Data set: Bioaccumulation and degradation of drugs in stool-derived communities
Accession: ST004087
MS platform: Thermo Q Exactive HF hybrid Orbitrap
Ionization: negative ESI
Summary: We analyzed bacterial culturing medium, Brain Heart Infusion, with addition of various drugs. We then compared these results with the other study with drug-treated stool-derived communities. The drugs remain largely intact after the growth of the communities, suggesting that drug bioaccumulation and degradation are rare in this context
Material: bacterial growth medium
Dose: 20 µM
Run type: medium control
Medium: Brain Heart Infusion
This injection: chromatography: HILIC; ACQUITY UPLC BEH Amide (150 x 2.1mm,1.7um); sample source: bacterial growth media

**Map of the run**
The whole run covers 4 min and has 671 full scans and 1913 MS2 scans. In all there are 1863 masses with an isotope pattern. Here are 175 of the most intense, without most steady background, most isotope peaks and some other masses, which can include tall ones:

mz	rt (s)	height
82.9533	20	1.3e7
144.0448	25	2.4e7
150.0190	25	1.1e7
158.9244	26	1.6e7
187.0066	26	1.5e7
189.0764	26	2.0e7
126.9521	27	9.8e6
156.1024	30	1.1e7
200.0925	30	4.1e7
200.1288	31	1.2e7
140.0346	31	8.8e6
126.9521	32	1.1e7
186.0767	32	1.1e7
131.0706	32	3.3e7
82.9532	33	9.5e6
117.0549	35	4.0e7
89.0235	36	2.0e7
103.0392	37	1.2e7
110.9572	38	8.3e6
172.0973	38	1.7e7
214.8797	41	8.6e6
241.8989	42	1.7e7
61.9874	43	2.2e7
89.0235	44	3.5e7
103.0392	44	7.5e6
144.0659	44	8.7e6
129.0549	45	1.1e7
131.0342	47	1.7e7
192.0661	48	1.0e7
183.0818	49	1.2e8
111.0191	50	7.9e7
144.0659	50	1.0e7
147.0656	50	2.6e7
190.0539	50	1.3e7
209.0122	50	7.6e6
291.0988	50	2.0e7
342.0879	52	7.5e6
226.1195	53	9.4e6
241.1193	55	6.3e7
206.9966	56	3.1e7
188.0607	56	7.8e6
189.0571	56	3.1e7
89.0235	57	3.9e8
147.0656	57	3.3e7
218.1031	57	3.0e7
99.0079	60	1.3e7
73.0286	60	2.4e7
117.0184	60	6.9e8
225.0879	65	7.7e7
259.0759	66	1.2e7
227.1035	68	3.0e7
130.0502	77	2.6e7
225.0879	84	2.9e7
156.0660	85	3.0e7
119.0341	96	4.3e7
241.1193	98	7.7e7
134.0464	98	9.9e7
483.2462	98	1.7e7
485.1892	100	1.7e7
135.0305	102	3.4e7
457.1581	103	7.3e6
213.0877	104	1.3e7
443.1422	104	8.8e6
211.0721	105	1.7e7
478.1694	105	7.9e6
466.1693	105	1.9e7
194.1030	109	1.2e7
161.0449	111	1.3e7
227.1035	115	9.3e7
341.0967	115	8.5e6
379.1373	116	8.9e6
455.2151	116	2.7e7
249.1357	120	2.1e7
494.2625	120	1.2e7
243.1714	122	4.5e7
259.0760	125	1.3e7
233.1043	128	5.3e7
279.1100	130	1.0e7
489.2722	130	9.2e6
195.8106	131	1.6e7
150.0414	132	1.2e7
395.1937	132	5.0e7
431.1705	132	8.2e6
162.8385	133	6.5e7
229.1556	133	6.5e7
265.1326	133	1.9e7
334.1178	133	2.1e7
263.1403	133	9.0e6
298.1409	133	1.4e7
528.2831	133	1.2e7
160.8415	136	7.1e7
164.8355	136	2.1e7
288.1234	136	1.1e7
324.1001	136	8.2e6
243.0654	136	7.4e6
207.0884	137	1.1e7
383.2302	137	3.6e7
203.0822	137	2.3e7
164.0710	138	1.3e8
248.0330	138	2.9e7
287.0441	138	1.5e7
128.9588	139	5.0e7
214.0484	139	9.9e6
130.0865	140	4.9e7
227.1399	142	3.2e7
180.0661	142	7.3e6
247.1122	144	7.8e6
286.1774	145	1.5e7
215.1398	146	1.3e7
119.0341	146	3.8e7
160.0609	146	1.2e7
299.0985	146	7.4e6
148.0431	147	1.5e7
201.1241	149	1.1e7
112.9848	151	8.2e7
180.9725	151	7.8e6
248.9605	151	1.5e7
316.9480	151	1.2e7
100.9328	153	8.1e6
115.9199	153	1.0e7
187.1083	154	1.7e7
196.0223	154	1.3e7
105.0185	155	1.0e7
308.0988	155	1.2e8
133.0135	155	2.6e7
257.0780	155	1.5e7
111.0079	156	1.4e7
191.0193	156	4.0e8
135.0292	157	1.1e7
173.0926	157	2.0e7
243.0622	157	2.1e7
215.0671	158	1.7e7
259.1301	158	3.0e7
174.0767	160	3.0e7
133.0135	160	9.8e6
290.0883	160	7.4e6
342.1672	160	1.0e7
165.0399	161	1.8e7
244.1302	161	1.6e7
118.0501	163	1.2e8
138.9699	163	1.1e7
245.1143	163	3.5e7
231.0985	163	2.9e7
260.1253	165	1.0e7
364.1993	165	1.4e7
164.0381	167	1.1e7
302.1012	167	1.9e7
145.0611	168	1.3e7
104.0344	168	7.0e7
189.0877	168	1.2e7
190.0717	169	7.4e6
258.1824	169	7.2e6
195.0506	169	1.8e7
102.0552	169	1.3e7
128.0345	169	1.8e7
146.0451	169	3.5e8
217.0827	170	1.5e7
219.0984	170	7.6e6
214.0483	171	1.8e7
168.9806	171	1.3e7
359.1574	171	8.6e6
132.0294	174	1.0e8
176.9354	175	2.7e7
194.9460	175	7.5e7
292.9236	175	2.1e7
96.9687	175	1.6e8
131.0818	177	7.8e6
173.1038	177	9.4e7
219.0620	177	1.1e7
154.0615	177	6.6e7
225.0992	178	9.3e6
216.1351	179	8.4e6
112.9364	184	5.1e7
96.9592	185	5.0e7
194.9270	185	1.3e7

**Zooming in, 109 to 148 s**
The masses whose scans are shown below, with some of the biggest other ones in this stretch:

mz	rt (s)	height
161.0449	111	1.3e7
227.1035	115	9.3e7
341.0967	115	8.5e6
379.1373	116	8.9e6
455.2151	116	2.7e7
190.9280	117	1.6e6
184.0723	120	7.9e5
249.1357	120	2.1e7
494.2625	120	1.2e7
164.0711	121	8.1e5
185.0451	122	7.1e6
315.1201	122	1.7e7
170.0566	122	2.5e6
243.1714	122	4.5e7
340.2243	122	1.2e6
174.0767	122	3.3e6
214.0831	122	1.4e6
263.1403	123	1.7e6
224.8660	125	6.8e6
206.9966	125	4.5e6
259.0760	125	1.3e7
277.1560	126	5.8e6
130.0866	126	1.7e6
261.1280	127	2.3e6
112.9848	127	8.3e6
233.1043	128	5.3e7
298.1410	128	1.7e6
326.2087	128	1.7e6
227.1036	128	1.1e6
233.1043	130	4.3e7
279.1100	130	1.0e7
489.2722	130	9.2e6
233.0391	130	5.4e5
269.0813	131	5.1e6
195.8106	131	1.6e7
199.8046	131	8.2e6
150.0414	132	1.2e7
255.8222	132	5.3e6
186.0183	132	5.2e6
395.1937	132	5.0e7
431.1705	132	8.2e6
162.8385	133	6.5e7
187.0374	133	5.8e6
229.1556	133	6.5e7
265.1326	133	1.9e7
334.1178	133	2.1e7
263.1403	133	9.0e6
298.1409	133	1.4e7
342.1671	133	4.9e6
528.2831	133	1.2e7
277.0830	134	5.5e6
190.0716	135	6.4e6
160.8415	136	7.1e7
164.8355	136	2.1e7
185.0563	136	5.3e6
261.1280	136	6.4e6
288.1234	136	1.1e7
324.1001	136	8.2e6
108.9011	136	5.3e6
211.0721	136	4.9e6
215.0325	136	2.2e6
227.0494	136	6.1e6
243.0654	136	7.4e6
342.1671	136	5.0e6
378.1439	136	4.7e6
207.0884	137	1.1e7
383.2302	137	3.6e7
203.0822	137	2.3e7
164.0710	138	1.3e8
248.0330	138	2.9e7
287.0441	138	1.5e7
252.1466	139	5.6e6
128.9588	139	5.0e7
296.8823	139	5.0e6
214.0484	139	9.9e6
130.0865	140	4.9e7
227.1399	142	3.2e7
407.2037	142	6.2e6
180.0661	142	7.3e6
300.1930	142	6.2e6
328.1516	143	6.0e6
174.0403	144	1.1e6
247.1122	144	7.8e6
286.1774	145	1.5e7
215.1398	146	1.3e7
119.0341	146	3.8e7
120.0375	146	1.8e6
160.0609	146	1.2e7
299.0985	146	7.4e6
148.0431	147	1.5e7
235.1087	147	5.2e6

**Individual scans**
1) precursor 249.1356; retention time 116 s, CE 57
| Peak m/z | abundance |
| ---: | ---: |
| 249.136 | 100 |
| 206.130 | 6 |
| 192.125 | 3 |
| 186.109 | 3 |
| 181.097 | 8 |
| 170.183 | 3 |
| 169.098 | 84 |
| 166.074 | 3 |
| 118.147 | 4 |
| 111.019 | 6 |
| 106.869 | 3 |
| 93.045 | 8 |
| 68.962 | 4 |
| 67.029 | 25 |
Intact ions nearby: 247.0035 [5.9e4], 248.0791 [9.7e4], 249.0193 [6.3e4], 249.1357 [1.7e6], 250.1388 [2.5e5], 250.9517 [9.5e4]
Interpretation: Ion formula C12H17N4O2-; adduct and structure open.
Annotated peaks:
249.136 C12H17N4O2- precursor
206.130 C11H16N3O- loss of HNCO
181.097 C9H13N2O2- loss of C3H4N2
169.098 C8H13N2O2- loss of C4H4N2
111.019 C4H3N2O2- loss of C8H14N2
93.045 C5H5N2- loss of C7H12N2O2
67.029 C3H3N2- loss of C9H14N2O2

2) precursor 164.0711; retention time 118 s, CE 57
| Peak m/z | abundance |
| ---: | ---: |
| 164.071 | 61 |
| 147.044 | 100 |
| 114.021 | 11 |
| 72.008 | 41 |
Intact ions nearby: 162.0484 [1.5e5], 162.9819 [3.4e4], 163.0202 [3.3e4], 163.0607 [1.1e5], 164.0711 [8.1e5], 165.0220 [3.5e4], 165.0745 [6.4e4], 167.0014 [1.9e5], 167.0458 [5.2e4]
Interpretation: C9H10NO2-; most likely C9H11NO2 as [M-H]-. No structure assigned.
Annotated peaks:
164.071 C9H10NO2- precursor
147.044 C9H7O2- loss of NH3
72.008 C2H2NO2- loss of C7H8
Structure candidates for C9H11NO2 [M-H]-, most likely first:
0.16 Phenylalanine, NC(Cc1ccccc1)C(=O)O
0.84 none of these

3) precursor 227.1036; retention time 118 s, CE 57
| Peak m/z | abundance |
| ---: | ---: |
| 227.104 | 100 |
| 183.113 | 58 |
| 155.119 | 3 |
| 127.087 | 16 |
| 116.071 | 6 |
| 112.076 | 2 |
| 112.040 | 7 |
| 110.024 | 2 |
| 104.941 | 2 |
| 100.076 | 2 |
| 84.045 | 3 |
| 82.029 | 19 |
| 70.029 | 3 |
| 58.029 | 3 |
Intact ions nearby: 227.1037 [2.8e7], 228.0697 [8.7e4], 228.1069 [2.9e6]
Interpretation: Ion formula C10H15N2O4-; adduct and structure open.
Annotated peaks:
227.104 C10H15N2O4- precursor
183.113 C9H15N2O2- loss of CO2
155.119 C8H15N2O- loss of C2O3
127.087 C6H11N2O- loss of C4H4O3
116.071 C5H10NO2- loss of C5H5NO2
112.076 C6H10NO- loss of C4H5NO3
112.040 C5H6NO2- loss of C5H9NO2
84.045 C4H6NO- loss of C6H9NO3
82.029 C4H4NO- loss of C6H11NO3
70.029 C3H4NO- loss of C7H11NO3
58.029 C2H4NO- loss of C8H11NO3

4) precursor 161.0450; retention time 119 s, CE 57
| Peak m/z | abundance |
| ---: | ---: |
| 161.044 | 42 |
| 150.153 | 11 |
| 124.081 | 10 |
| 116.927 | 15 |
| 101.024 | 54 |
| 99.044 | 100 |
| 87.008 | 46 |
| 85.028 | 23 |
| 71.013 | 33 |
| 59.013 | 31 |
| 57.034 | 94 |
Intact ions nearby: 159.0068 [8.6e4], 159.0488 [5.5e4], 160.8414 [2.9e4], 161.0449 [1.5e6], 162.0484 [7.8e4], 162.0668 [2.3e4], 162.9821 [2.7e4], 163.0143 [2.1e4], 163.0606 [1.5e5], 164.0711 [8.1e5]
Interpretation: Ion formula C6H9O5-; adduct and structure open.
Annotated peaks:
161.044 C6H9O5- precursor
101.024 C4H5O3- loss of C2H4O2
99.044 C5H7O2- loss of CH2O3
87.008 C3H3O3- loss of C3H6O2
85.028 C4H5O2- loss of C2H4O3
71.013 C3H3O2- loss of C3H6O3
59.013 C2H3O2- loss of C4H6O3
57.034 C3H5O- loss of C3H4O4

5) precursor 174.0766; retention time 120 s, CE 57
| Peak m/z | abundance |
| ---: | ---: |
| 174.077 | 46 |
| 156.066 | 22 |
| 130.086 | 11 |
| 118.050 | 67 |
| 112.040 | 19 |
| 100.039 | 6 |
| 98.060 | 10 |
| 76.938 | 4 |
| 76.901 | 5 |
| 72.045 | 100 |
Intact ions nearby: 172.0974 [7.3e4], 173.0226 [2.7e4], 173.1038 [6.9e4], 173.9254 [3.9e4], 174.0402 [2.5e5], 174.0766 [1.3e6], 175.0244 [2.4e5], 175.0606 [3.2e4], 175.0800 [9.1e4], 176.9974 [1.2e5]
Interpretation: Ion formula C7H12NO4-; adduct and structure open.
Annotated peaks:
174.077 C7H12NO4- precursor
156.066 C7H10NO3- loss of H2O
130.086 C6H12NO2- loss of CO2
118.050 C4H8NO3- loss of C3H4O
112.040 C5H6NO2- loss of C2H6O2
100.039 C4H6NO2- loss of C3H6O2
98.060 C5H8NO- loss of C2H4O3
72.045 C3H6NO- loss of C4H6O3

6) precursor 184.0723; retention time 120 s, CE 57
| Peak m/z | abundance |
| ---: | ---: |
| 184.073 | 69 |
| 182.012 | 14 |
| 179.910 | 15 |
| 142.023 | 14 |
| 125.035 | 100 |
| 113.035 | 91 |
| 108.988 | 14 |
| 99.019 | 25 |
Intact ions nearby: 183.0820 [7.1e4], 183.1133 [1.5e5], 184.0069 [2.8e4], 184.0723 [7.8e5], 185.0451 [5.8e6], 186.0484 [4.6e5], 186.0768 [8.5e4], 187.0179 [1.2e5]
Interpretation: C7H10N3O3-; most likely C7H11N3O3 as [M-H]-. No structure assigned. Class: Carboxylic acids and derivatives.
Annotated peaks:
184.073 C7H10N3O3- precursor
125.035 C5H5N2O2- loss of C2H5NO
113.035 C4H5N2O2- loss of C3H5NO
99.019 C3H3N2O2- loss of C4H7NO
Structure candidates for C7H11N3O3 [M-H]-, most likely first:
0.15 3-[(2S)-3,6-dioxopiperazin-2-yl]propanamide, NC(=O)CCC1NC(=O)CNC1=O (in silico)
0.03 2-(5-methyl-3,6-dioxopiperazin-2-yl)acetamide, CC1NC(=O)C(CC(N)=O)NC1=O
0.82 none of these

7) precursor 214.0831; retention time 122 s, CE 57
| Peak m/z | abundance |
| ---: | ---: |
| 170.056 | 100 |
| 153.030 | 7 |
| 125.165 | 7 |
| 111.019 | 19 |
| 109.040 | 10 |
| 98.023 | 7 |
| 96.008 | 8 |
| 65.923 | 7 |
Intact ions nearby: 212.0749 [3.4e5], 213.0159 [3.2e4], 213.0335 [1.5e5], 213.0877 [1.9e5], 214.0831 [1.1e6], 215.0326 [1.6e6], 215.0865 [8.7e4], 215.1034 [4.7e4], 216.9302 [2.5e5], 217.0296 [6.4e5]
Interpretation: C8H12N3O4-; most likely C8H13N3O4 as [M-H]-. No structure assigned.
Annotated peaks:
170.056 C6H8N3O3- loss of C2H4O
153.030 C6H5N2O3- loss of C2H7NO
111.019 C4H3N2O2- loss of C4H9NO2
109.040 C5H5N2O- loss of C3H7NO3
98.023 C4H4NO2- loss of C4H8N2O2
96.008 C4H2NO2- loss of C4H10N2O2
Structure candidates for C8H13N3O4 [M-H]-, most likely first:
0.08 CC(O)C1NC(=O)C(CC(N)=O)NC1=O (in silico)
0.06 CC(O)C1NC(=O)CNC(=O)CNC1=O (in silico)
0.86 none of these

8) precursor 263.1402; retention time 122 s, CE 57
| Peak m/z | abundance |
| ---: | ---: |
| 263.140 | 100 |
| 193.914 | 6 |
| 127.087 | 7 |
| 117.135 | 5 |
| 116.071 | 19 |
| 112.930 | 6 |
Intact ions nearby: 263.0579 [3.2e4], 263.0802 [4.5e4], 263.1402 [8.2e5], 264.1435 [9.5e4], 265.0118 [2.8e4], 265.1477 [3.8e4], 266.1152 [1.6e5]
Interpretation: [M-H]- of C14H20N2O3; probably Phenylalanylvaline, CC(C)C(NC(=O)C(N)Cc1ccccc1)C(=O)O or a near isomer. Class: Carboxylic acids and derivatives. A better scan would help confirm this.
Annotated peaks:
263.140 C14H19N2O3- precursor
127.087 C6H11N2O- loss of C8H8O2
116.071 C5H10NO2- loss of C9H9NO

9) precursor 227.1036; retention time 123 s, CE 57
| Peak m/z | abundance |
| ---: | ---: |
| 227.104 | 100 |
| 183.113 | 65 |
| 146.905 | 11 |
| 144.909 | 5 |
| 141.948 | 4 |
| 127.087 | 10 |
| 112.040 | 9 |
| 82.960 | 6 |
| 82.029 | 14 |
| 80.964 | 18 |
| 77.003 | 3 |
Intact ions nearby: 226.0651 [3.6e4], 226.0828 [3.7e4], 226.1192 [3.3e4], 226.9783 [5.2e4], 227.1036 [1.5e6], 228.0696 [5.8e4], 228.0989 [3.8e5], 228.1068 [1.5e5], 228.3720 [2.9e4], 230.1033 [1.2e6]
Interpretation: Tentatively Pyroglutamylvaline, CC(C)C(NC(=O)C1CCC(=O)N1)C(=O)O or a related isomer (C10H16N2O4, [M-H]-). Class: Carboxylic acids and derivatives.
Annotated peaks:
227.104 C10H15N2O4- precursor
183.113 C9H15N2O2- loss of CO2
127.087 C6H11N2O- loss of C4H4O3
112.040 C5H6NO2- loss of C5H9NO2
82.029 C4H4NO- loss of C6H11NO3

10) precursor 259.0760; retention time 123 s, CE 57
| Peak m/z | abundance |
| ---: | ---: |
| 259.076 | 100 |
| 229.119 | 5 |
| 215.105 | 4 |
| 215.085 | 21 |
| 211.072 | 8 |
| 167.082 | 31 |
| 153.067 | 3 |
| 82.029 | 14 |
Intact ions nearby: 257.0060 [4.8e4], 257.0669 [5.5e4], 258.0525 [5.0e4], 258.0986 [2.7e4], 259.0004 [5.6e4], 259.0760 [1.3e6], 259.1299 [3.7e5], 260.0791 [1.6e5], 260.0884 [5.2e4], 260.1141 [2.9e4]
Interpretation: [M-H]- of C10H16N2O4S; probably PyroGlu-Met, CSCCC(NC(=O)C1CCC(=O)N1)C(=O)O or a near isomer.
Annotated peaks:
259.076 C10H15N2O4S- precursor
215.085 C9H15N2O2S- loss of CO2
211.072 C9H11N2O4- loss of CH4S
167.082 C8H11N2O2- loss of C2H4O2S
153.067 C7H9N2O2- loss of C3H6O2S
82.029 C4H4NO- loss of C6H11NO3S

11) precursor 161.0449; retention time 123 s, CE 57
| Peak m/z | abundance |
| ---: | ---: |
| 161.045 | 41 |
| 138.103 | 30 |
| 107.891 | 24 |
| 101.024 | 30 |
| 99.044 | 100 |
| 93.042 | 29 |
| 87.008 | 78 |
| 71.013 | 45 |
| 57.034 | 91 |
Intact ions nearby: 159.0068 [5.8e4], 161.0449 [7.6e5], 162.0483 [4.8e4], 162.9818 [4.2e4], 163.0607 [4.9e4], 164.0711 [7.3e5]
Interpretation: Ion formula C6H9O5-; adduct and structure open.
Annotated peaks:
161.045 C6H9O5- precursor
101.024 C4H5O3- loss of C2H4O2
99.044 C5H7O2- loss of CH2O3
87.008 C3H3O3- loss of C3H6O2
71.013 C3H3O2- loss of C3H6O3
57.034 C3H5O- loss of C3H4O4

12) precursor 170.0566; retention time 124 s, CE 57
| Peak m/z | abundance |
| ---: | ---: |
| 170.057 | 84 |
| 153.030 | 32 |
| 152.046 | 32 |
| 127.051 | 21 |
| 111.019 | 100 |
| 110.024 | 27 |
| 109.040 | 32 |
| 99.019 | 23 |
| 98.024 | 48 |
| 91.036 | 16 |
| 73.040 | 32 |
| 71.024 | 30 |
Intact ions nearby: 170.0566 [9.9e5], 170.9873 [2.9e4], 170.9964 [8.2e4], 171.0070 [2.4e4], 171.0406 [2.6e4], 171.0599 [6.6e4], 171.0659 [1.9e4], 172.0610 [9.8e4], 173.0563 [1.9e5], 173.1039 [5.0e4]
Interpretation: Elutes with scan 7, whose fragments include this mass, so it may be a piece formed before the scan. Without that clue: Ion formula C6H8N3O3-; adduct and structure open. Class: Carboxylic acids and derivatives.
Annotated peaks:
170.057 C6H8N3O3- precursor
153.030 C6H5N2O3- loss of NH3
152.046 C6H6N3O2- loss of H2O
127.051 C5H7N2O2- loss of HNCO
111.019 C4H3N2O2- loss of C2H5NO
110.024 C5H4NO2- loss of CH4N2O
109.040 C5H5N2O- loss of CH3NO2
99.019 C3H3N2O2- loss of C3H5NO
98.024 C4H4NO2- loss of C2H4N2O
73.040 C2H5N2O- loss of C4H3NO2
71.024 C2H3N2O- loss of C4H5NO2

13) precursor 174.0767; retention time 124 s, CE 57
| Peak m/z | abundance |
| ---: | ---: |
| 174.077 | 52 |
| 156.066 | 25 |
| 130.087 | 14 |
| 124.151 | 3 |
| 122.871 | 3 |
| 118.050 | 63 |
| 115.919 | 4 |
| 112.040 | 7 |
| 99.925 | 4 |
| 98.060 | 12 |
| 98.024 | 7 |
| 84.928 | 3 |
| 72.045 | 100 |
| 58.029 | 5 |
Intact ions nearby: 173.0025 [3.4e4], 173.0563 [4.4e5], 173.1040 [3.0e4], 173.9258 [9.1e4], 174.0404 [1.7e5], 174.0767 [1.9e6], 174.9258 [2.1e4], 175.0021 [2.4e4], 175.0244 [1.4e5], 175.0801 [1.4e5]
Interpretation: Ion formula C7H12NO4-; adduct and structure open.
Annotated peaks:
174.077 C7H12NO4- precursor
156.066 C7H10NO3- loss of H2O
130.087 C6H12NO2- loss of CO2
118.050 C4H8NO3- loss of C3H4O
112.040 C5H6NO2- loss of C2H6O2
98.060 C5H8NO- loss of C2H4O3
98.024 C4H4NO2- loss of C3H8O2
72.045 C3H6NO- loss of C4H6O3
58.029 C2H4NO- loss of C5H8O3

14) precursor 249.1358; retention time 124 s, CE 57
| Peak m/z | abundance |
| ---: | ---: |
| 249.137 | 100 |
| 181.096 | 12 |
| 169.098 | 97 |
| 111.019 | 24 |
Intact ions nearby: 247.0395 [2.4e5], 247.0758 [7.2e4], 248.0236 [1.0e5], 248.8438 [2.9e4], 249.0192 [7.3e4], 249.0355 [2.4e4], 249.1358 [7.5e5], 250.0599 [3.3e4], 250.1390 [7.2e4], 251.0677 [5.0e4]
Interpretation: Best ion formula, uncertain: C12H17N4O2-.
Annotated peaks:
249.137 C12H17N4O2- precursor
181.096 C9H13N2O2- loss of C3H4N2
169.098 C8H13N2O2- loss of C4H4N2
111.019 C4H3N2O2- loss of C8H14N2
Structure candidates for C12H18N4O2 [M-H]-, most likely first:
0.43 Cyclo(histidyl-leucyl), CC(C)CC1NC(=O)C(Cc2cnc[nH]2)NC1=O
0.05 3-butyl-6-(1H-imidazol-5-ylmethyl)piperazine-2,5-dione, CCCCC1NC(=O)C(Cc2cnc[nH]2)NC1=O
0.52 none of these

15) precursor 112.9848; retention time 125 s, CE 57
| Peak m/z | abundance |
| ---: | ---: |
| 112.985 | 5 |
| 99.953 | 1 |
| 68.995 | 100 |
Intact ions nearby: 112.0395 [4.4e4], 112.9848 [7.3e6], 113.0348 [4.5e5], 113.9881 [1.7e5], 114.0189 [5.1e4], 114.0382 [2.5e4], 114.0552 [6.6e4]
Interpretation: Likely Trifluoroacetic acid, O=C(O)C(F)(F)F (C2HF3O2, [M-H]-). A better scan would help confirm this.
Annotated peaks:
112.985 C2F3O2- precursor
68.995 CF3- loss of CO2
Structure candidates for C2HF3O2 [M-H]-, most likely first:
0.77 Trifluoroacetic acid, O=C(O)C(F)(F)F
0.23 none of these

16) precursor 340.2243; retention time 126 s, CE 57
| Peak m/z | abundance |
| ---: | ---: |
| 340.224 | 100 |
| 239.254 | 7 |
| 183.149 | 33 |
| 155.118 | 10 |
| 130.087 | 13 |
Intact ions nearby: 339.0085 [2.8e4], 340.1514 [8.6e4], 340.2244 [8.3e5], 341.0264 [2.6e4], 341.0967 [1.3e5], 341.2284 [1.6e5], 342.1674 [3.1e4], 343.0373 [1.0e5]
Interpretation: [M-H]- of C17H31N3O4; probably diprotin A, CCC(C)C(N)C(=O)N1CCCC1C(=O)NC(C(=O)O)C(C)CC or a near isomer.
Annotated peaks:
340.224 C17H30N3O4- precursor
183.149 C10H19N2O- loss of C7H11NO3
155.118 C8H15N2O- loss of C9H15NO3
130.087 C6H12NO2-
Structure candidates for C17H31N3O4 [M-H]-, most likely first:
0.12 diprotin A, CCC(C)C(N)C(=O)N1CCCC1C(=O)NC(C(=O)O)C(C)CC
0.04 Leu-Pro-Ile, CCC(C)C(NC(=O)C1CCCN1C(=O)C(N)CC(C)C)C(=O)O
0.84 none of these

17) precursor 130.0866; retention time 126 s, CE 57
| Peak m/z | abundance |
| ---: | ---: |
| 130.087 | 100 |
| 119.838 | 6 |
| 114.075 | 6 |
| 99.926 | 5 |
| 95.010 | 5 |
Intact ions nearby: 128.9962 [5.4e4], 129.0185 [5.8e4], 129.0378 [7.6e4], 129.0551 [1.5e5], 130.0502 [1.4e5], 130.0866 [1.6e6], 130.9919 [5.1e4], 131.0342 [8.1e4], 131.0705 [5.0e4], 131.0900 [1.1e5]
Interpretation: Best ion formula, uncertain: C6H12NO2-.

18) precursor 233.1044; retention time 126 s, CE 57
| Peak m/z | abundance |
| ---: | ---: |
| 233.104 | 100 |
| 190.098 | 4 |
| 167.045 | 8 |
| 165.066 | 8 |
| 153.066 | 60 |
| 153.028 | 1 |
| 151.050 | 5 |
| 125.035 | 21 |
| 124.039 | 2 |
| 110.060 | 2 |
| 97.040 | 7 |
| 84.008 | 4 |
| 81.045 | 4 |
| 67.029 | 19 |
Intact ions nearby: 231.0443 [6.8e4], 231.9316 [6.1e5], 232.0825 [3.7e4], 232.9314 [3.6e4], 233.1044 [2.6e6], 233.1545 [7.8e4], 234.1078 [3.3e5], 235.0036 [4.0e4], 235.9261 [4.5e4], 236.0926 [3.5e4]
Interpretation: Formula C11H14N4O2, ion [M-H]-. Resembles Cyclo(his-pro) (O=C1NC(Cc2cnc[nH]2)C(=O)N2CCCC12) but not peak for peak; possibly an isomer.
Annotated peaks:
233.104 C11H13N4O2- precursor
190.098 C10H12N3O- loss of HNCO
165.066 C8H9N2O2- loss of C3H4N2
153.066 C7H9N2O2- loss of C4H4N2
151.050 C7H7N2O2- loss of C4H6N2
125.035 C5H5N2O2- loss of C6H8N2
97.040 C4H5N2O- loss of C7H8N2O
84.008 C3H2NO2- loss of C8H11N3
81.045 C4H5N2- loss of C7H8N2O2
67.029 C3H3N2- loss of C8H10N2O2

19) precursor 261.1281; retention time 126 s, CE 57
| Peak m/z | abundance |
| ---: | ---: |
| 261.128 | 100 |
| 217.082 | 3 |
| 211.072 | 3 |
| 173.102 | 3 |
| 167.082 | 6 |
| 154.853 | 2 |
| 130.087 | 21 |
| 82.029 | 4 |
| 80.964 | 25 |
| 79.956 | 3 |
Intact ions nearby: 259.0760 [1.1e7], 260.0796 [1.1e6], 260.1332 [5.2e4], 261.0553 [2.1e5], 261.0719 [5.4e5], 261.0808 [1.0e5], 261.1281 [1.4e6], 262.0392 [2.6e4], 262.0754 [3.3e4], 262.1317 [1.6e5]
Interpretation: Best ion formula, uncertain: C11H21N2O3S-.
Annotated peaks:
261.128 C11H21N2O3S- precursor
167.082 C8H11N2O2-
130.087 C6H12NO2- loss of C5H9NOS
82.029 C4H4NO- loss of C7H17NO2S
80.964 HO3S- loss of C11H20N2
Structure candidates for C11H22N2O3S [M-H]-, most likely first:
0.15 methionylisoleucine, CCC(C)C(NC(=O)C(N)CCSC)C(=O)O
0.07 Met-Leu, CSCCC(N)C(=O)NC(CC(C)C)C(=O)O
0.78 none of these

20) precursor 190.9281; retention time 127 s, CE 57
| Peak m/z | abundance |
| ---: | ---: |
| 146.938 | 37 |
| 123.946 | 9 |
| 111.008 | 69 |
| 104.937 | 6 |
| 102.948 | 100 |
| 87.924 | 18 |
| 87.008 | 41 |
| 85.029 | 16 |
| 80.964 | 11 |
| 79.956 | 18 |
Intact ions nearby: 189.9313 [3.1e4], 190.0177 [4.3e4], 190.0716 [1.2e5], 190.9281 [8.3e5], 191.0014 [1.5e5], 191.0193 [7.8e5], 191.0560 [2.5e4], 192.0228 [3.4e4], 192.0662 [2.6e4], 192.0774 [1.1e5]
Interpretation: Reads as inorganic or metal-containing ion. The spectrum may be mixed.

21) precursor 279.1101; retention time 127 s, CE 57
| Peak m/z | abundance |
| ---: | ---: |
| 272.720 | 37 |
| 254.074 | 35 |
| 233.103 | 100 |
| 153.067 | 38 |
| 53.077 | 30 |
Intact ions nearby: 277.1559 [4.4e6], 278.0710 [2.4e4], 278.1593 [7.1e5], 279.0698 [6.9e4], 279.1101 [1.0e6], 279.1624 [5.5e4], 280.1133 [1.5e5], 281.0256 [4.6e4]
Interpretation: Best ion formula, uncertain: C12H15N4O4-.
Annotated peaks:
233.103 C11H13N4O2- loss of CH2O2
153.067 C7H9N2O2- loss of C5H6N2O2

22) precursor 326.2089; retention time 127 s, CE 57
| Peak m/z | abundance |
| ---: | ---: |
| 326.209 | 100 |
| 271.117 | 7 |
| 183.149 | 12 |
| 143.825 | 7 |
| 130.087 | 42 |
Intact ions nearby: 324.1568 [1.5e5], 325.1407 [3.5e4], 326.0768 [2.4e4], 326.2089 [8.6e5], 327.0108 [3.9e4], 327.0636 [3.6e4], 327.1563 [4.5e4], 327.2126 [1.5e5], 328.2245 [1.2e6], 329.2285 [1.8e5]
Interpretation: Best ion formula, uncertain: C16H28N3O4-.
Annotated peaks:
326.209 C16H28N3O4- precursor
183.149 C10H19N2O- loss of C6H9NO3
130.087 C6H12NO2- loss of C10H16N2O2
Structure candidates for C16H29N3O4 [M-H]-, most likely first:
0.37 Diprotin B, CC(C)CC(NC(=O)C1CCCN1C(=O)C(N)C(C)C)C(=O)O
0.63 none of these

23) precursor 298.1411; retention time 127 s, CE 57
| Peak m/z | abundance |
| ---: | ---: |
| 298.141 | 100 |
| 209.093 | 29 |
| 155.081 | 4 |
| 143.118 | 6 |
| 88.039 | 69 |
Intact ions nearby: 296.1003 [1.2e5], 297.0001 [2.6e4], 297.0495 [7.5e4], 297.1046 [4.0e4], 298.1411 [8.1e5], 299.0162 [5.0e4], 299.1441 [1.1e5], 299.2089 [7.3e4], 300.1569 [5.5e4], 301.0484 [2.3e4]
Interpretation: Ion formula C13H20N3O5-; adduct and structure open. A better scan would help confirm this.
Annotated peaks:
298.141 C13H20N3O5- precursor
209.093 C10H13N2O3- loss of C3H7NO2
155.081 C7H11N2O2- loss of C6H9NO3
143.118 C7H15N2O- loss of C6H5NO4
88.039 C3H6NO2-

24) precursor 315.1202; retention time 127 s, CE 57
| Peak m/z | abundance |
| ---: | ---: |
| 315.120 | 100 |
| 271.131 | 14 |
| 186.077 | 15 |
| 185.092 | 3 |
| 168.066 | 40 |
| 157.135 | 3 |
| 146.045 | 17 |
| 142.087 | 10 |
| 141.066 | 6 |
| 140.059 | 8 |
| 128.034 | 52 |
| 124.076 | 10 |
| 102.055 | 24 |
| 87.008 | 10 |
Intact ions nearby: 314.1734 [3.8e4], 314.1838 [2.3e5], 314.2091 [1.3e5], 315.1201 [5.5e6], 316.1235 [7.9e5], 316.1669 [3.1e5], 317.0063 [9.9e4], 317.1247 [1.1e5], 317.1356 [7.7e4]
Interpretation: Ion formula C13H19N2O7-; adduct and structure open.
Annotated peaks:
315.120 C13H19N2O7- precursor
186.077 C8H12NO4- loss of C5H7NO3
185.092 C8H13N2O3- loss of C5H6O4
168.066 C8H10NO3- loss of C5H9NO4
146.045 C5H8NO4- loss of C8H11NO3
142.087 C7H12NO2- loss of C6H7NO5
141.066 C6H9N2O2- loss of C7H10O5
128.034 C5H6NO3- loss of C8H13NO4
124.076 C7H10NO- loss of C6H9NO6
102.055 C4H8NO2-
87.008 C3H3O3-

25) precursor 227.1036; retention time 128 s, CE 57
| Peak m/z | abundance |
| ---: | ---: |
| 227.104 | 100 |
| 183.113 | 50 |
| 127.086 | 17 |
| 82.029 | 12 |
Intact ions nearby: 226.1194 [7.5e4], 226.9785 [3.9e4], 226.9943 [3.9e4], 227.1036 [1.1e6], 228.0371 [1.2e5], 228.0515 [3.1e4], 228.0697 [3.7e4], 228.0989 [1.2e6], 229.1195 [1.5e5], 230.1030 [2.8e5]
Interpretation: [M-H]- of C10H16N2O4; probably Pyroglutamylvaline, CC(C)C(NC(=O)C1CCC(=O)N1)C(=O)O or a near isomer.
Annotated peaks:
227.104 C10H15N2O4- precursor
183.113 C9H15N2O2- loss of CO2
127.086 C6H11N2O- loss of C4H4O3
82.029 C4H4NO- loss of C6H11NO3

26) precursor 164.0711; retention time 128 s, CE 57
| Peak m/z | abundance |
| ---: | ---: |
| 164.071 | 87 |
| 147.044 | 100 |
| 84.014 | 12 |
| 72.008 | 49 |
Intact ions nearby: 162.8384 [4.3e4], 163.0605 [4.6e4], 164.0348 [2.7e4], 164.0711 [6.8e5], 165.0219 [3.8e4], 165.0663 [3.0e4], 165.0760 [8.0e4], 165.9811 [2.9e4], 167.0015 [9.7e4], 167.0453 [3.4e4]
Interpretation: C9H10NO2-; most likely C9H11NO2 as [M-H]-. No structure assigned.
Annotated peaks:
164.071 C9H10NO2- precursor
147.044 C9H7O2- loss of NH3
72.008 C2H2NO2- loss of C7H8
Structure candidates for C9H11NO2 [M-H]-, most likely first:
0.36 Phenylalanine, NC(Cc1ccccc1)C(=O)O
0.64 none of these

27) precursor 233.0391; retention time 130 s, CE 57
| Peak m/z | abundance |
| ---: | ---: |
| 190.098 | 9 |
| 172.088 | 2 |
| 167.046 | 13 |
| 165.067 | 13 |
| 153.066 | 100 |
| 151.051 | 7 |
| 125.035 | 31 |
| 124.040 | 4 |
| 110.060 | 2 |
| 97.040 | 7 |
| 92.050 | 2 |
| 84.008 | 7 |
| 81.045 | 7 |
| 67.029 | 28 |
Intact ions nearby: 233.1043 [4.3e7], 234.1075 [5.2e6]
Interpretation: Candidate ion formulas, none certain: C11H9N2O2S- 0.54. If right, neutral C11H10N2O2S, [M-H]-. If C11H9N2O2S-: assigned ions: 151.051 C7H7N2O2-, 125.035 C5H5N2O2-, 97.040 C4H5N2O-, 84.008 C3H2NO2-, 81.045 C4H5N2-, 67.029 C3H3N2-. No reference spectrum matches. The spectrum may be mixed.

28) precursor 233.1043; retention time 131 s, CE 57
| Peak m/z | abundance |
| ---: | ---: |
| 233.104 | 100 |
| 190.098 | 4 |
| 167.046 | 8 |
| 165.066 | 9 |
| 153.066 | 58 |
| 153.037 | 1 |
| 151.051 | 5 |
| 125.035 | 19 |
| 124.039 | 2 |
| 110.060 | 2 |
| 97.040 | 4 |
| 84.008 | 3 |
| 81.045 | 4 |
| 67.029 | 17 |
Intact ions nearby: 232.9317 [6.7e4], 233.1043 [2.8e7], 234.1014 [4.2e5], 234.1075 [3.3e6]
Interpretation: Appears at about the same time as scan 21, and together they fit one molecule, C11H14N4O2, as [M+HCOO]- there and [M-H]- here. Tentative: Cyclo(his-pro) (C11H14N4O2, [M-H]-), C1(Cc2cnc[nH]2)NC(=O)C2CCCN2C1=O, or a close isomer.
Annotated peaks:
233.104 C11H13N4O2- precursor
190.098 C10H12N3O- loss of HNCO
165.066 C8H9N2O2- loss of C3H4N2
153.066 C7H9N2O2- loss of C4H4N2
151.051 C7H7N2O2- loss of C4H6N2
125.035 C5H5N2O2- loss of C6H8N2
124.039 C6H6NO2- loss of C5H7N3
97.040 C4H5N2O- loss of C7H8N2O
84.008 C3H2NO2- loss of C8H11N3
81.045 C4H5N2- loss of C7H8N2O2
67.029 C3H3N2- loss of C8H10N2O2

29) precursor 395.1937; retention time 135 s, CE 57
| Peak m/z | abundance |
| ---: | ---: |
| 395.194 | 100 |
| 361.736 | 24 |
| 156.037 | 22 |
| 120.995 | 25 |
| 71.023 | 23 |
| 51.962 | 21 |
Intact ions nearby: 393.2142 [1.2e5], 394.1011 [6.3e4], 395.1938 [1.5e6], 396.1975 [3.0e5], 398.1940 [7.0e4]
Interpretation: Ion formula C18H27N4O6-; adduct and structure open. A better scan would help confirm this.

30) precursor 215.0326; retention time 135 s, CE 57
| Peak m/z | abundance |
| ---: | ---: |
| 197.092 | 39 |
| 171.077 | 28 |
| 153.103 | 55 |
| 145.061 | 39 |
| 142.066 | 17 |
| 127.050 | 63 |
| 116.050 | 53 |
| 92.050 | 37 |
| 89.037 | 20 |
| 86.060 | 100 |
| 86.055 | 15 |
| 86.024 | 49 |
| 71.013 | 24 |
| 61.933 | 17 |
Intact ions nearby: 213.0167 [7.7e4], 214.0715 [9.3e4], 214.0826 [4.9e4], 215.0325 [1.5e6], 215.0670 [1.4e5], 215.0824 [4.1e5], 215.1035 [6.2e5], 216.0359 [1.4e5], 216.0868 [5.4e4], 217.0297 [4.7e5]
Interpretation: Best ion formula, uncertain: C10H8NaO4-. Another ion of the same compound would help confirm this. Some main peaks are unassigned, so the spectrum may be mixed.

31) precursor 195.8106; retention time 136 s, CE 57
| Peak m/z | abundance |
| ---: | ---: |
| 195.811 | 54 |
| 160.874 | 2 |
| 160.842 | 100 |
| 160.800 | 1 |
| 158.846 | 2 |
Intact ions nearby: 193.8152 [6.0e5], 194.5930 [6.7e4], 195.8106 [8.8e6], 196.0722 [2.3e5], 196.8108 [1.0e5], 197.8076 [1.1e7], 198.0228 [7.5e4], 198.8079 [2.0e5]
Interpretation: Reads as inorganic or metal-containing ion. A better scan would help confirm this.

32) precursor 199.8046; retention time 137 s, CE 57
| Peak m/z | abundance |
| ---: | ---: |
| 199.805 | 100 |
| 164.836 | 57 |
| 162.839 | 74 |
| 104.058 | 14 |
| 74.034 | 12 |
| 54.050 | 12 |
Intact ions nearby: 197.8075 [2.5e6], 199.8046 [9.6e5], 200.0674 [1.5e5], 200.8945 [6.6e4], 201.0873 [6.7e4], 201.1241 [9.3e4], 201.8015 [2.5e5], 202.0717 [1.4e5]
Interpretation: Reads as inorganic or metal-containing ion.

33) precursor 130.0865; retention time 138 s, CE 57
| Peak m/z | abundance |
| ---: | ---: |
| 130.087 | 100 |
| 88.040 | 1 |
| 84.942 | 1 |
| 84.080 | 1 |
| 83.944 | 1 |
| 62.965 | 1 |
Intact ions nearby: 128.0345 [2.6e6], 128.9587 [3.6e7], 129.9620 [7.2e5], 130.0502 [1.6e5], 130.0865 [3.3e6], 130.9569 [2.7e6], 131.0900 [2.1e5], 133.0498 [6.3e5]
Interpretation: Ion formula C6H12NO2-; adduct and structure open.

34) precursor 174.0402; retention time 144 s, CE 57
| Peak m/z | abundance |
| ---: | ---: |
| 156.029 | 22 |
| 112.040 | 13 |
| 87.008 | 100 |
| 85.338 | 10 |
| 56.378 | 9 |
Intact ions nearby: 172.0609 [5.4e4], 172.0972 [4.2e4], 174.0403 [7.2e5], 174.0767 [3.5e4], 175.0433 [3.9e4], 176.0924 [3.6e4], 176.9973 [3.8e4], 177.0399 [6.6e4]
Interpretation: Ion formula C6H8NO5-; adduct and structure open.
Annotated peaks:
156.029 C6H6NO4- loss of H2O
112.040 C5H6NO2- loss of CH2O3
87.008 C3H3O3- loss of C3H5NO2

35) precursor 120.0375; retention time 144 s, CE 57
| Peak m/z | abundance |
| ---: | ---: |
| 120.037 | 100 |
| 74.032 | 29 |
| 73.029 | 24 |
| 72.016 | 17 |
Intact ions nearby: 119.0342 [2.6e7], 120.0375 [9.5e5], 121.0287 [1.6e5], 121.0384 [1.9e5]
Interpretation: Ion formula C4H7O4-; adduct and structure open. What was isolated is the M+1 isotope of that ion.

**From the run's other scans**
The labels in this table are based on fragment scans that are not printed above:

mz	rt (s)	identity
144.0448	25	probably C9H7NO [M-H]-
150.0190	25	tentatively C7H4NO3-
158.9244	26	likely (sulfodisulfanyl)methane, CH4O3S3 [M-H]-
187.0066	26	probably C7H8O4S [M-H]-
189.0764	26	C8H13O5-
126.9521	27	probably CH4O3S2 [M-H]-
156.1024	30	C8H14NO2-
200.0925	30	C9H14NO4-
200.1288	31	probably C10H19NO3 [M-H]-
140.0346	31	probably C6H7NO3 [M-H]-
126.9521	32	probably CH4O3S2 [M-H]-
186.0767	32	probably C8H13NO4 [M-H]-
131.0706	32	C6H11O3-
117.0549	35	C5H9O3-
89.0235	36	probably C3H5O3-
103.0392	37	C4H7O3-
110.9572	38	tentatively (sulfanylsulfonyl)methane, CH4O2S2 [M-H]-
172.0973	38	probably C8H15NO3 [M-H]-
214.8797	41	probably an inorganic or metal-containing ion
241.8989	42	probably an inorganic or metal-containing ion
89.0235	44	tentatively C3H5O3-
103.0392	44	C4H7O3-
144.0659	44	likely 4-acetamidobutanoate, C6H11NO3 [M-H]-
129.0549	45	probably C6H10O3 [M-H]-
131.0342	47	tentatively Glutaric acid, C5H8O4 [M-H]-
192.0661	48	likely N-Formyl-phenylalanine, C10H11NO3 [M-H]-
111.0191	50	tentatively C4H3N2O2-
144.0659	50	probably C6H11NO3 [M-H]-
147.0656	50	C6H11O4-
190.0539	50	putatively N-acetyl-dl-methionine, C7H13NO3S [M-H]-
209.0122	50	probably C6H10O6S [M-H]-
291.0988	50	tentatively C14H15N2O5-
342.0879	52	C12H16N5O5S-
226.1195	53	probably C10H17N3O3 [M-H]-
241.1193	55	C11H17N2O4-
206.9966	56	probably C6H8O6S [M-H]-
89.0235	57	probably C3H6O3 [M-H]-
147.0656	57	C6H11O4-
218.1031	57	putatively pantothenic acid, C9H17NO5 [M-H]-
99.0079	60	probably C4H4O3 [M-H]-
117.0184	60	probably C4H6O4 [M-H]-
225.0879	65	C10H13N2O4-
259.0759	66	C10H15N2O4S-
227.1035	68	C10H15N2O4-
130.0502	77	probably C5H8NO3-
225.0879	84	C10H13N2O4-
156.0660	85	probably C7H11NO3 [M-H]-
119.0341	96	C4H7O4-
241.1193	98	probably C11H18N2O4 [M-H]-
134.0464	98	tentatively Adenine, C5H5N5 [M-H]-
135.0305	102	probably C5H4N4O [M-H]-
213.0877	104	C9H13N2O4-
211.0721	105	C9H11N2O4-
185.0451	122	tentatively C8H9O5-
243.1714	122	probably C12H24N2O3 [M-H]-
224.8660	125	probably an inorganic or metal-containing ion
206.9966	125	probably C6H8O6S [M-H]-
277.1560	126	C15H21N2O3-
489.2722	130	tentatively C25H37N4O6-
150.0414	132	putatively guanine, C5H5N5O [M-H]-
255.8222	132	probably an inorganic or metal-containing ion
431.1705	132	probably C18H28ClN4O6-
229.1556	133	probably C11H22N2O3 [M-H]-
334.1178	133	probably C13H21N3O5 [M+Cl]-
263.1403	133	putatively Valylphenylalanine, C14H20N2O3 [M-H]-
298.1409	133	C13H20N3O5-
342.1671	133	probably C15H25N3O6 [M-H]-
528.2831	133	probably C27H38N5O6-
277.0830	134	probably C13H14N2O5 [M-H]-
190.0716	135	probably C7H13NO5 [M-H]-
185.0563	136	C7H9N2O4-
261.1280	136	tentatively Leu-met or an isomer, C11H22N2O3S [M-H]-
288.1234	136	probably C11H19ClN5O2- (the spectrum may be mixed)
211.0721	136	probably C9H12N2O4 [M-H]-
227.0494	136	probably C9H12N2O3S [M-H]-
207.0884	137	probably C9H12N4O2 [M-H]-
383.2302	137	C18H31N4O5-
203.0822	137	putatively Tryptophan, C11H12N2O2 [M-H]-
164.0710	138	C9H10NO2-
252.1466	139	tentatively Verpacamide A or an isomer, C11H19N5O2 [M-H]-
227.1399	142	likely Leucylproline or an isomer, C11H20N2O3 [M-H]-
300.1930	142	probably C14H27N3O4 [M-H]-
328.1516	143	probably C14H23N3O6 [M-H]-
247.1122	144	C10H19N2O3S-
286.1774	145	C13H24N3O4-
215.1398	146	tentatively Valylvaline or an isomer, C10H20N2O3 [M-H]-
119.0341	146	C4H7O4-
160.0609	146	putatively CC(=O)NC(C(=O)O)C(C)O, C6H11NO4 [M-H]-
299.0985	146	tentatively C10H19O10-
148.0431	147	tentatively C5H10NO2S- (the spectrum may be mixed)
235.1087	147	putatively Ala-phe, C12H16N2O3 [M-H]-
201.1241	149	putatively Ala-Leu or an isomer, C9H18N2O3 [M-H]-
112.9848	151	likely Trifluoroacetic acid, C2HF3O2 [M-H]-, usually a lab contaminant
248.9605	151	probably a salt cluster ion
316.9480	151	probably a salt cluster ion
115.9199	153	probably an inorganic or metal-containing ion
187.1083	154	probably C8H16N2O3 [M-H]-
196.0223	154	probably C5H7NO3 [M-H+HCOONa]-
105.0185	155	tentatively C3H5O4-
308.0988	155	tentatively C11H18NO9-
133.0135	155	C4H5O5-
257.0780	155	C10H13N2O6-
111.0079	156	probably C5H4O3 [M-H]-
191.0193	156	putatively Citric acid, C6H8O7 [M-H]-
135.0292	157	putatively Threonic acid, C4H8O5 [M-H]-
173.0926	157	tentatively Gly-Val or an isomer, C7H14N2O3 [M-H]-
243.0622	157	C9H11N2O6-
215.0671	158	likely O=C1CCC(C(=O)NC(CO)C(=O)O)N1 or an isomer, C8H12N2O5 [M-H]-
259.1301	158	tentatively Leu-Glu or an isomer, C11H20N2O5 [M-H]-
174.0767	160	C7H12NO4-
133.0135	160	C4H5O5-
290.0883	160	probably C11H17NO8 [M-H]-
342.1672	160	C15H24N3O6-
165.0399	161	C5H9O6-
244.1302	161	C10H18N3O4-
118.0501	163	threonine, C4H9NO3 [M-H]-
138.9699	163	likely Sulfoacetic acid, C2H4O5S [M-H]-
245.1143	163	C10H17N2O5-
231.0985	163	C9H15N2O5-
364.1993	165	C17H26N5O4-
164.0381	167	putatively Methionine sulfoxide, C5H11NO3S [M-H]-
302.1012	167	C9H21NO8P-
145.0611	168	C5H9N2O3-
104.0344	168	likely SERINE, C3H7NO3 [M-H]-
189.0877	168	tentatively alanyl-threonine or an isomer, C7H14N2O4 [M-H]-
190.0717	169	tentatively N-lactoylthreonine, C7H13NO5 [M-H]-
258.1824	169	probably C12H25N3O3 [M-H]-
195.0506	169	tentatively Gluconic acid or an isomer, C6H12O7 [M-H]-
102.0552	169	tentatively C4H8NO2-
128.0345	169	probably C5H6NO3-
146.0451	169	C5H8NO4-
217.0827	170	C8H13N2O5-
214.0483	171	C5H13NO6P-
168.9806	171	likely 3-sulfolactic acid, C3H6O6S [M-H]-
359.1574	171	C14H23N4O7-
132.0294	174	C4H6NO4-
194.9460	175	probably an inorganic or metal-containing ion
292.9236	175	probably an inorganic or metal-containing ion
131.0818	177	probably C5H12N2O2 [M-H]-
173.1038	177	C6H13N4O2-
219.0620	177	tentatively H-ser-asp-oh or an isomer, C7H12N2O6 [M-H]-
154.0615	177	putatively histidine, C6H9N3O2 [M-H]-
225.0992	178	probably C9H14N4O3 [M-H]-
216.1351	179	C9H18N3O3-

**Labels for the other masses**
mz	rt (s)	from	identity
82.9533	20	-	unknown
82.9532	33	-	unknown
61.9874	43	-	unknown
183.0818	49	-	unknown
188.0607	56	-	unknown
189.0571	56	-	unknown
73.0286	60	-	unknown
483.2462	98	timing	probably [2M-H]- of the molecule that gives 241.1193 (C11H18N2O4)
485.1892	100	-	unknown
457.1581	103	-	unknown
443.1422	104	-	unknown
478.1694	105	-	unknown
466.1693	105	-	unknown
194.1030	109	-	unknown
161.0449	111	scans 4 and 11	C6H9O5-
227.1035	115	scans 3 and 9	tentatively Pyroglutamylvaline or an isomer, C10H16N2O4 [M-H]-
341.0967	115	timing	probably [M+CF3COO]- of the molecule that gives 227.1035 (tentatively Pyroglutamylvaline or an isomer)
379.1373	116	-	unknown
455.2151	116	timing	probably [2M-H]- of the molecule that gives 227.1035 (tentatively Pyroglutamylvaline or an isomer)
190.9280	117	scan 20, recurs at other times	probably an inorganic or metal-containing ion (perhaps background, or a peak's tail)
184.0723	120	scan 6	probably C7H11N3O3 [M-H]-
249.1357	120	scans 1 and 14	C12H17N4O2-
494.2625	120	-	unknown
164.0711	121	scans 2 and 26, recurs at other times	probably C9H11NO2 [M-H]- (perhaps background, or a peak's tail)
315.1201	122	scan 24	C13H19N2O7-
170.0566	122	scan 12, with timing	C6H8N3O3-, probably an in-source fragment of the molecule that gives 214.0831 (C8H13N3O4)
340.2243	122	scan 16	likely diprotin A or an isomer, C17H31N3O4 [M-H]-
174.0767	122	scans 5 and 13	C7H12NO4-
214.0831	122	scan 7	probably C8H13N3O4 [M-H]-
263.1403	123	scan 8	likely Phenylalanylvaline or an isomer, C14H20N2O3 [M-H]-
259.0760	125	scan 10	likely PyroGlu-Met or an isomer, C10H16N2O4S [M-H]-
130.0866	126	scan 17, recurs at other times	tentatively C6H12NO2- (perhaps background, or a peak's tail)
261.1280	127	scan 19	tentatively C11H21N2O3S-
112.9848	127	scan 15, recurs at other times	likely Trifluoroacetic acid, C2HF3O2 [M-H]-, usually a lab contaminant (perhaps background, or a peak's tail)
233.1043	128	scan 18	tentatively Cyclo(his-pro) or an isomer, C11H14N4O2 [M-H]-
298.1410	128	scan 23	probably C13H20N3O5-
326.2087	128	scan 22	tentatively C16H28N3O4-
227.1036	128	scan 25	likely Pyroglutamylvaline or an isomer, C10H16N2O4 [M-H]-
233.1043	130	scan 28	tentatively Cyclo(his-pro) or an isomer, C11H14N4O2 [M-H]-
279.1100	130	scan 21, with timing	probably [M+HCOO]- of the molecule that gives 233.1043 (tentatively Cyclo(his-pro) or an isomer)
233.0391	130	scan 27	unknown
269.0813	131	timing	probably [M+Cl]- of the molecule that gives 233.1043 (tentatively Cyclo(his-pro) or an isomer)
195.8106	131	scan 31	probably an inorganic or metal-containing ion
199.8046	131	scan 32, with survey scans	probably an isotope peak of 197.8076
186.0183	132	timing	probably [M+Cl]- of the molecule that gives 150.0414 (putatively guanine)
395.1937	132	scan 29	probably C18H27N4O6-
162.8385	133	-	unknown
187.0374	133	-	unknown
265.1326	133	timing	probably [M+Cl]- of the molecule that gives 229.1556 (C11H22N2O3)
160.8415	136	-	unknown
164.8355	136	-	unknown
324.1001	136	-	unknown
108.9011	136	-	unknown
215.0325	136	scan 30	tentatively C10H8NaO4- (the spectrum may be mixed)
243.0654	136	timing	probably [M+Cl]- of the molecule that gives 207.0884 (C9H12N4O2)
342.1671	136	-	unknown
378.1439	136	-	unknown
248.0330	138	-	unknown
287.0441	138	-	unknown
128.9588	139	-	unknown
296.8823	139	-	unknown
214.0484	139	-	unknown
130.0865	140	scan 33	probably C6H12NO2-
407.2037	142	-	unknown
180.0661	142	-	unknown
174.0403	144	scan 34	C6H8NO5-
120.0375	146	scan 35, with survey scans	probably an isotope peak of 119.0341
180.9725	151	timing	probably [M-H+HCOONa]- of the molecule that gives 112.9848 (likely Trifluoroacetic acid), usually a lab contaminant
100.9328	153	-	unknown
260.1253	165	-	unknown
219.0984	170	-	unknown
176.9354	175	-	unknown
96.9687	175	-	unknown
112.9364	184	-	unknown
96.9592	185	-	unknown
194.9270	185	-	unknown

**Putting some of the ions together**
- At 98 s, 2 masses probably come from one molecule, C11H18N2O4: 241.1193 [M-H]- and 483.2462 [2M-H]-.
- At 115 s, 3 masses probably come from one molecule, tentatively Pyroglutamylvaline or an isomer (C10H16N2O4): 227.1035 [M-H]-, 341.0967 [M+CF3COO]- and 455.2151 [2M-H]-.
- At 122 s, 2 masses probably come from one molecule, C8H13N3O4: 214.0831 [M-H]- and 170.0566 fragment.
- At 130 s, 3 masses probably come from one molecule, tentatively Cyclo(his-pro) or an isomer (C11H14N4O2): 233.1043 [M-H]-, 279.1100 [M+HCOO]- and 269.0813 [M+Cl]-.
- At 132 s, 2 masses probably come from one molecule, putatively guanine (C5H5N5O): 150.0414 [M-H]- and 186.0183 [M+Cl]-.
- At 133 s, 2 masses probably come from one molecule, C11H22N2O3: 229.1556 [M-H]- and 265.1326 [M+Cl]-.
- At 137 s, 2 masses probably come from one molecule, C9H12N4O2: 207.0884 [M-H]- and 243.0654 [M+Cl]-.
- At 151 s, 2 masses probably come from one molecule, likely Trifluoroacetic acid (C2HF3O2), usually a lab contaminant: 112.9848 [M-H]- and 180.9725 [M-H+HCOONa]-.